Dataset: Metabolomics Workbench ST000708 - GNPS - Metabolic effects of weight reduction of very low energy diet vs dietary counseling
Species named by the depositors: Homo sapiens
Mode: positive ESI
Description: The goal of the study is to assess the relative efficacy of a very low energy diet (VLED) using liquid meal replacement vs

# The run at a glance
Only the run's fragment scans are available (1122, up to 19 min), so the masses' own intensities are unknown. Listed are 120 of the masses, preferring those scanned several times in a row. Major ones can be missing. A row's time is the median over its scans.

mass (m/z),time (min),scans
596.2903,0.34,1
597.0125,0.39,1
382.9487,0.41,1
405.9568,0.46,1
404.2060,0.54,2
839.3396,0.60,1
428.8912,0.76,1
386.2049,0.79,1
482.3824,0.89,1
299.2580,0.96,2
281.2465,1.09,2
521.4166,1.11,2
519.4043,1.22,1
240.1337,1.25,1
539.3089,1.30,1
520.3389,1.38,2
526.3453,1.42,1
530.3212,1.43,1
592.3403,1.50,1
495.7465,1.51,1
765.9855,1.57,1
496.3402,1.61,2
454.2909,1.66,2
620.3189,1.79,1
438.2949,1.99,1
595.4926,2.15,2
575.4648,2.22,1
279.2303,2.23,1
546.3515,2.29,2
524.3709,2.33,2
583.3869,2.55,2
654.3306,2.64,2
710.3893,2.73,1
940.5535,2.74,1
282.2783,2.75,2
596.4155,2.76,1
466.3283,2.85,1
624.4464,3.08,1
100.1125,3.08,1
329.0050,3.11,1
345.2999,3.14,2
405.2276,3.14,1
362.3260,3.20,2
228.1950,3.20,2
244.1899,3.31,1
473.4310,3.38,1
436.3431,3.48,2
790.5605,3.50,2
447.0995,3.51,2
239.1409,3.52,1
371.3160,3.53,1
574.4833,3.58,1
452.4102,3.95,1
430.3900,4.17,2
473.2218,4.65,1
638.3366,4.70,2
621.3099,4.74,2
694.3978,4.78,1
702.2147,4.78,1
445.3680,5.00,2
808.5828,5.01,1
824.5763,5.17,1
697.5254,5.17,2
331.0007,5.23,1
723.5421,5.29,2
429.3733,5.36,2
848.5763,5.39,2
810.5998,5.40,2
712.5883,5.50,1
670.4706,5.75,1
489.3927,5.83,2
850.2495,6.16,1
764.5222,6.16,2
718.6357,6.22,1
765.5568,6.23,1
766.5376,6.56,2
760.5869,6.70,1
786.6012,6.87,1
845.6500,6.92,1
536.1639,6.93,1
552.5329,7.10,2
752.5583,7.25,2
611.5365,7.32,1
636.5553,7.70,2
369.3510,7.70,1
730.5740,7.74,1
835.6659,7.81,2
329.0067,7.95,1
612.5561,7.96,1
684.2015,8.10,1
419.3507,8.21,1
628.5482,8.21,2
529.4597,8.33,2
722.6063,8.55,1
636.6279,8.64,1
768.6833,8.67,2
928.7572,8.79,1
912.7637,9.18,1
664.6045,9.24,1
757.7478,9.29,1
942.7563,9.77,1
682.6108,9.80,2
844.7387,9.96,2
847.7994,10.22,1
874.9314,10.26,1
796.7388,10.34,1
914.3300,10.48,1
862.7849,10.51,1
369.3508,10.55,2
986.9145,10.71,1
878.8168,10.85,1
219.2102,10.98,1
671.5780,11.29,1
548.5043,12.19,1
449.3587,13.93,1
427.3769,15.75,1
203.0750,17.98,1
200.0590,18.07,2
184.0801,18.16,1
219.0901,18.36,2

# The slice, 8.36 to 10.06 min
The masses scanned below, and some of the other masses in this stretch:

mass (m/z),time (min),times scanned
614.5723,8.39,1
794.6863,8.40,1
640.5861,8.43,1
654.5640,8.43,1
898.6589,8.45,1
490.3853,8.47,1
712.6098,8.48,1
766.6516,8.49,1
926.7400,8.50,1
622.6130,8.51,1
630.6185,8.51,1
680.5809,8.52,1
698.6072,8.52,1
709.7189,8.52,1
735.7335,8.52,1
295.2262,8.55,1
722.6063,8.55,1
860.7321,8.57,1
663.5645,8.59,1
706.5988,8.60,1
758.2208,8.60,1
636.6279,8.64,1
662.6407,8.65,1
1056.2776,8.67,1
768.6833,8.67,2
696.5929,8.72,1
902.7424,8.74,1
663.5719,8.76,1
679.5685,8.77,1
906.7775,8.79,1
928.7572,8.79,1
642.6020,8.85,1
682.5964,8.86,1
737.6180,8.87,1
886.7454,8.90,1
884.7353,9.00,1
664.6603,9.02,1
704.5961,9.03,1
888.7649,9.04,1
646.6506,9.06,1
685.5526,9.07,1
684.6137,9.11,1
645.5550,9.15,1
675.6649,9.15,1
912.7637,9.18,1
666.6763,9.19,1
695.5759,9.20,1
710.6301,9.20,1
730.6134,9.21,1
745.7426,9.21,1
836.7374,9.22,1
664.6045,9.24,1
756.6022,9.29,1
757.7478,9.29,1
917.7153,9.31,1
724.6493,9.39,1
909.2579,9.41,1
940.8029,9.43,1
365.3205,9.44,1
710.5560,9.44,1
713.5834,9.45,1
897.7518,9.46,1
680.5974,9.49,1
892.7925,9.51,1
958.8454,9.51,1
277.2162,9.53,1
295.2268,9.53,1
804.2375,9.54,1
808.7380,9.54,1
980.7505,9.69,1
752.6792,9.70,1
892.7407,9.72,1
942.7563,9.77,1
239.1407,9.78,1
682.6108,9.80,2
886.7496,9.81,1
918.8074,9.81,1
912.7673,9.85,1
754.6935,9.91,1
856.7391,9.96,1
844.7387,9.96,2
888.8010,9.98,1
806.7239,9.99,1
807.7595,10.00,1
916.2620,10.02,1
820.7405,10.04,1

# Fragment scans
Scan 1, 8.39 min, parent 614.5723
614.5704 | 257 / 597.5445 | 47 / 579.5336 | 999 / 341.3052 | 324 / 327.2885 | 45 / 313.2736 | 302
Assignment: DG 16:0_18:0, C37H72O5, [M+NH4]+; diacylglycerol by its class-specific fragments. The spectrum gives chain length, not branching or attachment site.
Peak formulas, by exact mass:
- 313.2736 C19H37O3+
- 327.2885 C20H39O3+
- 341.3052 C21H41O3+
- 579.5336 C37H71O4+ loss of H2O + NH3
- 597.5445 C37H73O5+ loss of NH3
- 614.5704 C37H76NO5+ (precursor)

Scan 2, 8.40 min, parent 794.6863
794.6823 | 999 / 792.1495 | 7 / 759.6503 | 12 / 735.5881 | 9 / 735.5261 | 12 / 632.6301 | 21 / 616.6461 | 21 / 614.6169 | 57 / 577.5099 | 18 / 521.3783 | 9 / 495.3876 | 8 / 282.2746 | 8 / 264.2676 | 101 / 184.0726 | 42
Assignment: Precursor loses H2O + NH3 to 759.6503, C6H10O5 to 632.6301.

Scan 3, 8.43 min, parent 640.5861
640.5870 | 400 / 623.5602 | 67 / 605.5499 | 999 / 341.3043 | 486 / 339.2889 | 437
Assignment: Lipid: DG 18:0_18:1 (C39H74O5, [M+NH4]+).
Peak formulas, by exact mass:
- 339.2889 C21H39O3+
- 341.3043 C21H41O3+
- 605.5499 C39H73O4+ loss of H2O + NH3
- 623.5602 C39H75O5+ loss of NH3
- 640.5870 C39H78NO5+ (precursor)

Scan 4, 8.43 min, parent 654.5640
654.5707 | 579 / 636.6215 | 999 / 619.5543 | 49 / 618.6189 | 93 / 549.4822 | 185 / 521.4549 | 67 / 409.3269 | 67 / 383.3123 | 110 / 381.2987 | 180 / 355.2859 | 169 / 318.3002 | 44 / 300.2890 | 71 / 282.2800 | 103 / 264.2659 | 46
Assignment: Ion formula probably C39H76NO6+.

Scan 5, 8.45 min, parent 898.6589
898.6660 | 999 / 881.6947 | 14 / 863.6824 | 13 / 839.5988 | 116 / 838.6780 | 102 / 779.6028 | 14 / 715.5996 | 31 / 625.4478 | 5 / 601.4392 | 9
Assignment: Ion formula probably C52H94NNaO7P+. This scan alone may not settle the call.

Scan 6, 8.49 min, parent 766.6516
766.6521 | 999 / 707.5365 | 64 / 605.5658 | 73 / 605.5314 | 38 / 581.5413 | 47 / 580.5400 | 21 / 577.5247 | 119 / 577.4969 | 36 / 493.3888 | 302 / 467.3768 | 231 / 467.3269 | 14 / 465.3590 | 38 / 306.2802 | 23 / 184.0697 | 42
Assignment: Ion formula probably C46H88NO7+.
Peak formulas, by exact mass:
- 306.2802 C20H36NO+
- 465.3590 C28H49O5+
- 493.3888 C30H53O5+
- 605.5314 C35H73O7+
- 605.5658 C43H73O+
- 766.6521 C46H88NO7+ (precursor)

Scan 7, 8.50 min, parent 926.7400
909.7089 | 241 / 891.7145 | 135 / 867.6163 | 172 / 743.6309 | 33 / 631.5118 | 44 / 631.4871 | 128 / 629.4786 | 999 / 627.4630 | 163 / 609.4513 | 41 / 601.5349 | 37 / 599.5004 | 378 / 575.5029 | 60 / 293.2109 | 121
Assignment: Ion formula probably C55H101NNaO8+. Another ion of the same compound would help confirm this. Confidence 0.80.
Peak formulas, by exact mass:
- 293.2109 C18H29O3+
- 609.4513 C37H62NaO5+
- 627.4630 C37H64NaO6+
- 631.4871 C37H68NaO6+
- 631.5118 C36H71O8+
- 909.7089 C55H98NaO8+ loss of NH3

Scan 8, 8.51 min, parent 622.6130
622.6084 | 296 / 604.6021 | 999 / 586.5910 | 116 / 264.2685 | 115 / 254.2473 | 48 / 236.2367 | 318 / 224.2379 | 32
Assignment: A weak lead: Cer 40:1;O2, C40H79NO3, [M+H]+. Confidence 0.56.
Peak formulas, by exact mass:
- 236.2367 C16H30N+
- 254.2473 C16H32NO+
- 264.2685 C18H34N+
- 586.5910 C40H76NO+ loss of 2 H2O
- 604.6021 C40H78NO2+ loss of H2O
- 622.6084 C40H80NO3+ (precursor)

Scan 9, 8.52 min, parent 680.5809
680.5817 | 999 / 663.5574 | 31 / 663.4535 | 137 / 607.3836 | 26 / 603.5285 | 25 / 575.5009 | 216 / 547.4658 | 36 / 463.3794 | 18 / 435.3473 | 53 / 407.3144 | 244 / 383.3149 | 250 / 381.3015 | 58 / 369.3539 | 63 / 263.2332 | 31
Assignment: [M+NH4]+ of TG 38:2, C41H74O6 (rule-based lipid annotation).
Peak formulas, by exact mass:
- 381.3015 C23H41O4+
- 383.3149 C23H43O4+
- 407.3144 C25H43O4+
- 435.3473 C27H47O4+
- 463.3794 C29H51O4+
- 575.5009 C37H67O4+
- 663.5574 C41H75O6+ loss of NH3
- 680.5817 C41H78NO6+ (precursor)

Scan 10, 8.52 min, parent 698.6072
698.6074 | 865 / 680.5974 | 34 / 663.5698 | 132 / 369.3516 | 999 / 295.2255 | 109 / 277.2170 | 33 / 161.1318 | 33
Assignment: Ion C45H80NO4+, likely [M+NH4]+ of C45H76O4; structure open. Confidence 0.99. Class: Steroids and steroid derivatives.
Peak formulas, by exact mass:
- 295.2255 C18H31O3+
- 369.3516 C27H45+
- 663.5698 C45H75O3+ loss of H2O + NH3
- 698.6074 C45H80NO4+ (precursor)

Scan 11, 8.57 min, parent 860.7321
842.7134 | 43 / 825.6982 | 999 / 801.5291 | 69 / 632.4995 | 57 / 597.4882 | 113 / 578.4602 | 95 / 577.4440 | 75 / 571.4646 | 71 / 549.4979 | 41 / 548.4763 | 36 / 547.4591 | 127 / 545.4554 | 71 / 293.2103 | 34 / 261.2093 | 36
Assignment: Ion C53H98NO7+, likely [M+NH4]+ of C53H94O7; structure open. Confidence 0.83. Class: Glycerolipids. This scan alone may not settle the call.
Peak formulas, by exact mass:
- 545.4554 C35H61O4+
- 577.4440 C35H61O6+
- 825.6982 C53H93O6+ loss of H2O + NH3

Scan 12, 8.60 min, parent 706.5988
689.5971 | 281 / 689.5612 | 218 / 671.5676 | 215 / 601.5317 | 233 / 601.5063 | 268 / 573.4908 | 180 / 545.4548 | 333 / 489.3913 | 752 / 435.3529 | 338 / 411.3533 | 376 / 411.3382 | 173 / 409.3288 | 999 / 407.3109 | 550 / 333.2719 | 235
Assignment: Ion formula probably C43H80NO6+. Confidence 0.81. Class: Glycerolipids.
Peak formulas, by exact mass:
- 409.3288 C25H45O4+
- 489.3913 C31H53O4+
- 545.4548 C35H61O4+
- 601.5063 C38H67NO4+•
- 689.5971 C43H79NO5+•

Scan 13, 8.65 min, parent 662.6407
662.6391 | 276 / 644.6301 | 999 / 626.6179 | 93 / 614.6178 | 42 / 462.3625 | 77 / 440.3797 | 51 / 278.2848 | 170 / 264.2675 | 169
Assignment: Ion C43H84NO3+, likely [M+H]+ of C43H83NO3; structure open. Confidence 0.81. Class: Sphingolipids. This scan alone may not settle the call.
Peak formulas, by exact mass:
- 264.2675 C18H34N+
- 278.2848 C19H36N+
- 626.6179 C43H80NO+ loss of 2 H2O
- 644.6301 C43H82NO2+ loss of H2O
- 662.6391 C43H84NO3+ (precursor)

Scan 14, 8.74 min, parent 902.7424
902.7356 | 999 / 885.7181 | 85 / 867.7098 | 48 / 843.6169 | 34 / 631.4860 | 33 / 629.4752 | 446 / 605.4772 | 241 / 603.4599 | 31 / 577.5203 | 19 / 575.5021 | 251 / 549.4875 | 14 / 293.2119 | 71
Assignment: Ion formula probably C55H100NO8+.
Peak formulas, by exact mass:
- 293.2119 C18H29O3+
- 575.5021 C37H67O4+
- 577.5203 C37H69O4+
- 603.4599 C37H63O6+
- 605.4772 C37H65O6+
- 629.4752 C39H65O6+
- 867.7098 C55H95O7+ loss of H2O + NH3
- 885.7181 C55H97O8+ loss of NH3
- 902.7356 C55H100NO8+ (precursor)

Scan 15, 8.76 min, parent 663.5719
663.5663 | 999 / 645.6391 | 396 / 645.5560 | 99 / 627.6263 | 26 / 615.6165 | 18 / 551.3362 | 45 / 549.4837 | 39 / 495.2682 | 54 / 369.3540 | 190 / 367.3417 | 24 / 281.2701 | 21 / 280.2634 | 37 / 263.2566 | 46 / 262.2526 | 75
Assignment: The ion is C45H75O3+. This scan alone may not settle the call.

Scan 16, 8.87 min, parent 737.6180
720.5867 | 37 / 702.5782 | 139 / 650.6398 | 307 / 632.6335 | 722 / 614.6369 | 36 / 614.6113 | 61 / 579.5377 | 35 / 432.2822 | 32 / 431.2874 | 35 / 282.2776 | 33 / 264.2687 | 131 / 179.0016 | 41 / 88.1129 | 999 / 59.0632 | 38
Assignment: Ion formula probably C47H81N2O4+. Another ion of the same compound would help confirm this. Confidence 0.71.
Peak formulas, by exact mass:
- 88.1129 C5H14N+
- 264.2687 C18H34N+
- 702.5782 C47H76NO3+ loss of H2O + NH3

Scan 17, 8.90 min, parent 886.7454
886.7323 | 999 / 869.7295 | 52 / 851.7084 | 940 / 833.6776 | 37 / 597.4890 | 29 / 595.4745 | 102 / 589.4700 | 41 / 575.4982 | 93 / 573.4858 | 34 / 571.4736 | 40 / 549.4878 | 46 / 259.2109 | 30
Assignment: Ion formula probably C55H100NO7+.
Peak formulas, by exact mass:
- 549.4878 C35H65O4+
- 571.4736 C37H63O4+
- 575.4982 C37H67O4+
- 851.7084 C55H95O6+ loss of H2O + NH3

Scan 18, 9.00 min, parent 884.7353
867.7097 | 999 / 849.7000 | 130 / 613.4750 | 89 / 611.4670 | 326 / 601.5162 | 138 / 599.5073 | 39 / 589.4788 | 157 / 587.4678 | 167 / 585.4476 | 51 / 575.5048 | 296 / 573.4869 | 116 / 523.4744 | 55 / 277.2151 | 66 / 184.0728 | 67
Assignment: Ion C55H98NO7+, likely [M+NH4]+ of C55H94O7; structure open. Confidence 0.97. Class: Glycerolipids.
Peak formulas, by exact mass:
- 277.2151 C18H29O2+
- 573.4869 C37H65O4+
- 575.5048 C37H67O4+
- 585.4476 C37H61O5+
- 587.4678 C37H63O5+
- 589.4788 C37H65O5+
- 601.5162 C39H69O4+
- 611.4670 C39H63O5+
- 849.7000 C55H93O6+ loss of H2O + NH3
- 867.7097 C55H95O7+ loss of NH3

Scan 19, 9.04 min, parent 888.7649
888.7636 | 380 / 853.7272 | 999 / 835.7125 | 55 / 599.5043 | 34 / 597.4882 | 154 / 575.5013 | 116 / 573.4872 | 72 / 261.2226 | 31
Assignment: Ion C55H102NO7+, likely [M+NH4]+ of C55H98O7; structure open. Confidence 0.99. Class: Glycerolipids.
Peak formulas, by exact mass:
- 573.4872 C37H65O4+
- 575.5013 C37H67O4+
- 835.7125 C55H95O5+ loss of 2 H2O + NH3
- 853.7272 C55H97O6+ loss of H2O + NH3
- 888.7636 C55H102NO7+ (precursor)

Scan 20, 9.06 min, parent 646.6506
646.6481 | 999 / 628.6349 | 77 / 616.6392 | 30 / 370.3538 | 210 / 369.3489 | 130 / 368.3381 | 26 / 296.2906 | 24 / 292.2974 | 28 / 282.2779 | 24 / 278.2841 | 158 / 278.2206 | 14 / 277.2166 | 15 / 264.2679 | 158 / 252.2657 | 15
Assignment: The ion is C43H84NO2+. Confidence 0.97. Class: Sphingolipids.
Peak formulas, by exact mass:
- 264.2679 C18H34N+
- 277.2166 C18H29O2+
- 278.2841 C19H36N+
- 282.2779 C18H36NO+
- 292.2974 C20H38N+
- 616.6392 C42H82NO+ loss of CH2O
- 628.6349 C43H82NO+ loss of H2O
- 646.6481 C43H84NO2+ (precursor)

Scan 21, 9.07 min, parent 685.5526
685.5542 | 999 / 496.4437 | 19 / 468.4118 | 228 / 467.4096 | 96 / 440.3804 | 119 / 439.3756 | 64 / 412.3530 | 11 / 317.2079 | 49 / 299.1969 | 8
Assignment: The ion is C45H74NaO3+. Another ion of the same compound would help confirm this.

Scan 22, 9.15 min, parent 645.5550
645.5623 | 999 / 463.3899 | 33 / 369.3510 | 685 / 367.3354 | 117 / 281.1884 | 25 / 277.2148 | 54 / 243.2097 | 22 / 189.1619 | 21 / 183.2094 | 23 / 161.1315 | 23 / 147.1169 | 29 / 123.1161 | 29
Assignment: A weak lead: CE 18:4, C45H72O2, [M+H]+. Confidence 0.59.
Peak formulas, by exact mass:
- 123.1161 C9H15+
- 147.1169 C11H15+
- 277.2148 C18H29O2+
- 367.3354 C27H43+
- 369.3510 C27H45+
- 463.3899 C33H51O+
- 645.5623 C45H73O2+ (precursor)

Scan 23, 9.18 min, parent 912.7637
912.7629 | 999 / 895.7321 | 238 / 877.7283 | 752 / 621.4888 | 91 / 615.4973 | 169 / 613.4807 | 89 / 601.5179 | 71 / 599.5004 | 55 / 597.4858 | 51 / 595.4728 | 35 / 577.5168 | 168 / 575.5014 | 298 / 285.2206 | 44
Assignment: Ion formula probably C57H102NO7+.
Peak formulas, by exact mass:
- 285.2206 C20H29O+
- 575.5014 C37H67O4+
- 577.5168 C37H69O4+
- 595.4728 C39H63O4+
- 597.4858 C39H65O4+
- 599.5004 C39H67O4+
- 601.5179 C39H69O4+
- 613.4807 C39H65O5+
- 615.4973 C39H67O5+
- 877.7283 C57H97O6+ loss of H2O + NH3
- 895.7321 C57H99O7+ loss of NH3
- 912.7629 C57H102NO7+ (precursor)

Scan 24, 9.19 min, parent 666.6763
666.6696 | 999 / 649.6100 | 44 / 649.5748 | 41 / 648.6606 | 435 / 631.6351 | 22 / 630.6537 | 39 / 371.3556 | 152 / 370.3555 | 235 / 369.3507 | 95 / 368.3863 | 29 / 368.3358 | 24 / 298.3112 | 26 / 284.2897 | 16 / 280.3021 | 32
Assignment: Ion C43H88NO3+, likely [M+H]+ of C43H87NO3; structure open.

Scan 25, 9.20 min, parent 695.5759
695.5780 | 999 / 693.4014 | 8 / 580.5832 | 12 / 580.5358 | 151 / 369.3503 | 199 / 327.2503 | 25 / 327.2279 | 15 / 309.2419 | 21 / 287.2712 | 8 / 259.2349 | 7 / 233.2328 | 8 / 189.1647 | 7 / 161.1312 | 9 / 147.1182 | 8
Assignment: Probably CE 20:4, C47H76O2, as [M+Na]+. This scan alone may not settle the call. Confidence 0.73.
Peak formulas, by exact mass:
- 161.1312 C12H17+
- 327.2279 C20H32NaO2+
- 695.5780 C47H76NaO2+ (precursor)

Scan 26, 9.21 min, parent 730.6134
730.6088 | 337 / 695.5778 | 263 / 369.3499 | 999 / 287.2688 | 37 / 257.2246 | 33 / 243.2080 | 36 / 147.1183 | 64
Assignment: Probably CE 22:6;O, C49H76O3, as [M+NH4]+. This scan alone may not settle the call. Confidence 0.70.
Peak formulas, by exact mass:
- 369.3499 C27H45+
- 695.5778 C49H75O2+ loss of H2O + NH3
- 730.6088 C49H80NO3+ (precursor)

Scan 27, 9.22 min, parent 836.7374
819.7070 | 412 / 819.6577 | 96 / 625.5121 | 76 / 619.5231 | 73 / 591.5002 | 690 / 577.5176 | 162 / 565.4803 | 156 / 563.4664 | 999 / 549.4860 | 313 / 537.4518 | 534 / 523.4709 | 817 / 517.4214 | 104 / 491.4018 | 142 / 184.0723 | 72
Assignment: Ion C51H98NO7+, likely [M+NH4]+ of C51H94O7; structure open. Confidence 0.97. Class: Glycerolipids.
Peak formulas, by exact mass:
- 523.4709 C33H63O4+
- 537.4518 C33H61O5+
- 549.4860 C35H65O4+
- 563.4664 C35H63O5+
- 565.4803 C35H65O5+
- 577.5176 C37H69O4+
- 591.5002 C37H67O5+
- 819.7070 C51H95O7+ loss of NH3

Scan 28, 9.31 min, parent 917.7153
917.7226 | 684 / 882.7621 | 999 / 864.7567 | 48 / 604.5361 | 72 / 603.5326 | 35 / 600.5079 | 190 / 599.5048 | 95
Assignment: Ion formula probably C57H98NaO7+. Another ion of the same compound would help confirm this.

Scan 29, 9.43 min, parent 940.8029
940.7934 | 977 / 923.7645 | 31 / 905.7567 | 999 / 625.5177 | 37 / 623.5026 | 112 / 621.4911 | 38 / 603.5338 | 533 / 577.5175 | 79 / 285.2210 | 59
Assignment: Ion formula probably C59H106NO7+.
Peak formulas, by exact mass:
- 285.2210 C20H29O+
- 577.5175 C37H69O4+
- 603.5338 C39H71O4+
- 623.5026 C41H67O4+
- 905.7567 C59H101O6+ loss of H2O + NH3
- 940.7934 C59H106NO7+ (precursor)

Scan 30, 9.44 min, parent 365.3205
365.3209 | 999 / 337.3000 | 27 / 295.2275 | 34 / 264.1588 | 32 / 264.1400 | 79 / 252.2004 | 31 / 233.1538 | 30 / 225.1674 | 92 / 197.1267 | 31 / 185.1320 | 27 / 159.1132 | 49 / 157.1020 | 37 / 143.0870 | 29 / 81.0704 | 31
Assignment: Fragments with one fitting formula: 157.1020 C12H13+, 81.0704 C6H9+.

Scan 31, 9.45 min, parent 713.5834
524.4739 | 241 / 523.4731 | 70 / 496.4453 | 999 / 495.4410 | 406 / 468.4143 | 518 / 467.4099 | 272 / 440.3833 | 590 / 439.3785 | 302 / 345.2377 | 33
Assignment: The ion is C47H78NaO3+. Another ion of the same compound would help confirm this. Some main peaks are unassigned, so the spectrum may be mixed.

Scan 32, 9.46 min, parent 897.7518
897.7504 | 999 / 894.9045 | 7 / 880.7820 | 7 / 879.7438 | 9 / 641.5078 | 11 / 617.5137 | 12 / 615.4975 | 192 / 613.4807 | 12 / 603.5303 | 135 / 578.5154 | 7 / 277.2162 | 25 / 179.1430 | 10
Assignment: Ion formula probably C57H101O7+. Another ion of the same compound would help confirm this. Confidence 0.56.
Peak formulas, by exact mass:
- 179.1430 C12H19O+
- 277.2162 C18H29O2+
- 603.5303 C39H71O4+
- 613.4807 C39H65O5+
- 615.4975 C39H67O5+
- 617.5137 C39H69O5+
- 879.7438 C57H99O6+ loss of H2O
- 897.7504 C57H101O7+ (precursor)

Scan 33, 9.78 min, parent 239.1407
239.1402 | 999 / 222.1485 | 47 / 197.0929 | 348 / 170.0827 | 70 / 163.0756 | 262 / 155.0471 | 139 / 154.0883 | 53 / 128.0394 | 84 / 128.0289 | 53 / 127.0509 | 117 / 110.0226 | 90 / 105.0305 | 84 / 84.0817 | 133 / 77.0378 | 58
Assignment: Precursor loses C3H6 to 197.0929. Fragments with one fitting formula: 84.0817 C5H10N+.

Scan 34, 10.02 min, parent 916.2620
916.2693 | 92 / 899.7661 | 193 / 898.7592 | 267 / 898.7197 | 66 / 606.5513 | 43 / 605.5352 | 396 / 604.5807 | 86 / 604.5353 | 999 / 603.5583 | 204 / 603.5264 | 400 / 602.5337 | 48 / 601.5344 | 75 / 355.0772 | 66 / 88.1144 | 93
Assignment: Reads as siloxane background ion. This scan alone may not settle the call. Confidence 0.93.

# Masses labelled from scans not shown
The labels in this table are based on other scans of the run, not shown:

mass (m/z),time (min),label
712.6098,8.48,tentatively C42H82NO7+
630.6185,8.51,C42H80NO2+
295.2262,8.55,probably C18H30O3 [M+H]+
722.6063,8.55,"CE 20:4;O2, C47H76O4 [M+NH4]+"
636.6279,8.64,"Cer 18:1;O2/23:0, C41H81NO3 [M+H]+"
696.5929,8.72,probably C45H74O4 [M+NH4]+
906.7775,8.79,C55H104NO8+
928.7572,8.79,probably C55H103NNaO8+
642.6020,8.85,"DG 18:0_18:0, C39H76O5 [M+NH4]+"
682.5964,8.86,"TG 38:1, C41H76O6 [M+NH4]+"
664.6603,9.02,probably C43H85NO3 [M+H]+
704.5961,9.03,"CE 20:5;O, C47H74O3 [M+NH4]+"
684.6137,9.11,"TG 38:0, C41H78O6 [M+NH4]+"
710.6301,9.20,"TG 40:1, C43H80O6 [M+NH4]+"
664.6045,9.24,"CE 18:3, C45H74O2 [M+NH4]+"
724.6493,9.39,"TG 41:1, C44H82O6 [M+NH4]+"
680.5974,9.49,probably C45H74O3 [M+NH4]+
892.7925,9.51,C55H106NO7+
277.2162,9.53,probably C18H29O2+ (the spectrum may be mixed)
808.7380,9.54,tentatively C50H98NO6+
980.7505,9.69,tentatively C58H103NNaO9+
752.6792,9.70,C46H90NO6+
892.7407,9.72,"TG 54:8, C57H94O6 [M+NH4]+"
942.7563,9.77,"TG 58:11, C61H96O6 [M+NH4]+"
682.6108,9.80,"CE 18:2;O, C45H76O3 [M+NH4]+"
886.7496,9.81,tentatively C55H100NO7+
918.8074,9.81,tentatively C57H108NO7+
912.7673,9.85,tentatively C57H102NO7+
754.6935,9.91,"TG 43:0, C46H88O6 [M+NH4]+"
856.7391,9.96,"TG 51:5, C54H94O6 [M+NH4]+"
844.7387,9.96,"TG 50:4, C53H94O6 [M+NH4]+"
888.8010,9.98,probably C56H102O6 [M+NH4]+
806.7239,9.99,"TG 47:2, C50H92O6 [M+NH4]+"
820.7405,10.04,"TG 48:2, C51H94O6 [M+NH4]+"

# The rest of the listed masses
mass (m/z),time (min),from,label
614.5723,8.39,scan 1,"DG 16:0_18:0, C37H72O5 [M+NH4]+"
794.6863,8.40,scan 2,no label
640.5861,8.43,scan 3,"DG 18:0_18:1, C39H74O5 [M+NH4]+"
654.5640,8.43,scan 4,tentatively C39H76NO6+
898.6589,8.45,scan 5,tentatively C52H94NNaO7P+
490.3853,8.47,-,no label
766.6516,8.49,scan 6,tentatively C46H88NO7+
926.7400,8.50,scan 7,tentatively C55H101NNaO8+
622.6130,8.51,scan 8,"tentatively Cer 40:1;O2, C40H79NO3 [M+H]+"
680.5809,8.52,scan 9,"TG 38:2, C41H74O6 [M+NH4]+"
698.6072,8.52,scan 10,probably C45H76O4 [M+NH4]+
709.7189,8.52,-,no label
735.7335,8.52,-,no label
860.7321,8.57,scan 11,probably C53H94O7 [M+NH4]+
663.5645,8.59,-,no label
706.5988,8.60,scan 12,tentatively C43H80NO6+
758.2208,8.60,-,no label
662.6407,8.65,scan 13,probably C43H83NO3 [M+H]+
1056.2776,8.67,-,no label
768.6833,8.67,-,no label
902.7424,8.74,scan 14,tentatively C55H100NO8+
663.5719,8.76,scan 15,probably C45H75O3+
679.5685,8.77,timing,probably [M+H]+ of the molecule that gives 696.5929 (C45H74O4)
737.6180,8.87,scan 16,tentatively C47H81N2O4+
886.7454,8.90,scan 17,tentatively C55H100NO7+
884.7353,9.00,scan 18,probably C55H94O7 [M+NH4]+
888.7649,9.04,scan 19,probably C55H98O7 [M+NH4]+
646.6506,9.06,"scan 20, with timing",probably [M+H-H2O]+ of the molecule that gives 664.6603 (C43H85NO3)
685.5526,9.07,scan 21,probably C45H74NaO3+
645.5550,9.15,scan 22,"tentatively CE 18:4, C45H72O2 [M+H]+"
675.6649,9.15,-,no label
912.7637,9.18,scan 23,tentatively C57H102NO7+
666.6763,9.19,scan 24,probably C43H87NO3 [M+H]+
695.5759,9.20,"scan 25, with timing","likely CE 20:4, C47H76O2 [M+Na]+, though it may just be [M+H-H2O]+ of the molecule that gives 730.6134 (likely CE 22:6;O)"
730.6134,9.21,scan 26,"likely CE 22:6;O, C49H76O3 [M+NH4]+"
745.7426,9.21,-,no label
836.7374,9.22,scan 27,probably C51H94O7 [M+NH4]+
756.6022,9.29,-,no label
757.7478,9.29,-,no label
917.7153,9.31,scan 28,tentatively C57H98NaO7+
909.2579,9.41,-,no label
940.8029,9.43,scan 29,tentatively C59H106NO7+
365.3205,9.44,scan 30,no label
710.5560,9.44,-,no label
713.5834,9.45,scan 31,probably C47H78NaO3+ (the spectrum may be mixed)
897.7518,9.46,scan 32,tentatively C57H101O7+
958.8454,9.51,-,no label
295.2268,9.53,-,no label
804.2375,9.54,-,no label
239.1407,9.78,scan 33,no label
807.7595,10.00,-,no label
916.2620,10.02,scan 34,probably a siloxane background ion

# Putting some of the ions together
- At 8.72 min, 2 masses probably come from one molecule, C45H74O4: 696.5929 [M+NH4]+ and 679.5685 [M+H]+.
- At 9.02 min, 2 masses probably come from one molecule, C43H85NO3: 664.6603 [M+H]+ and 646.6506 [M+H-H2O]+.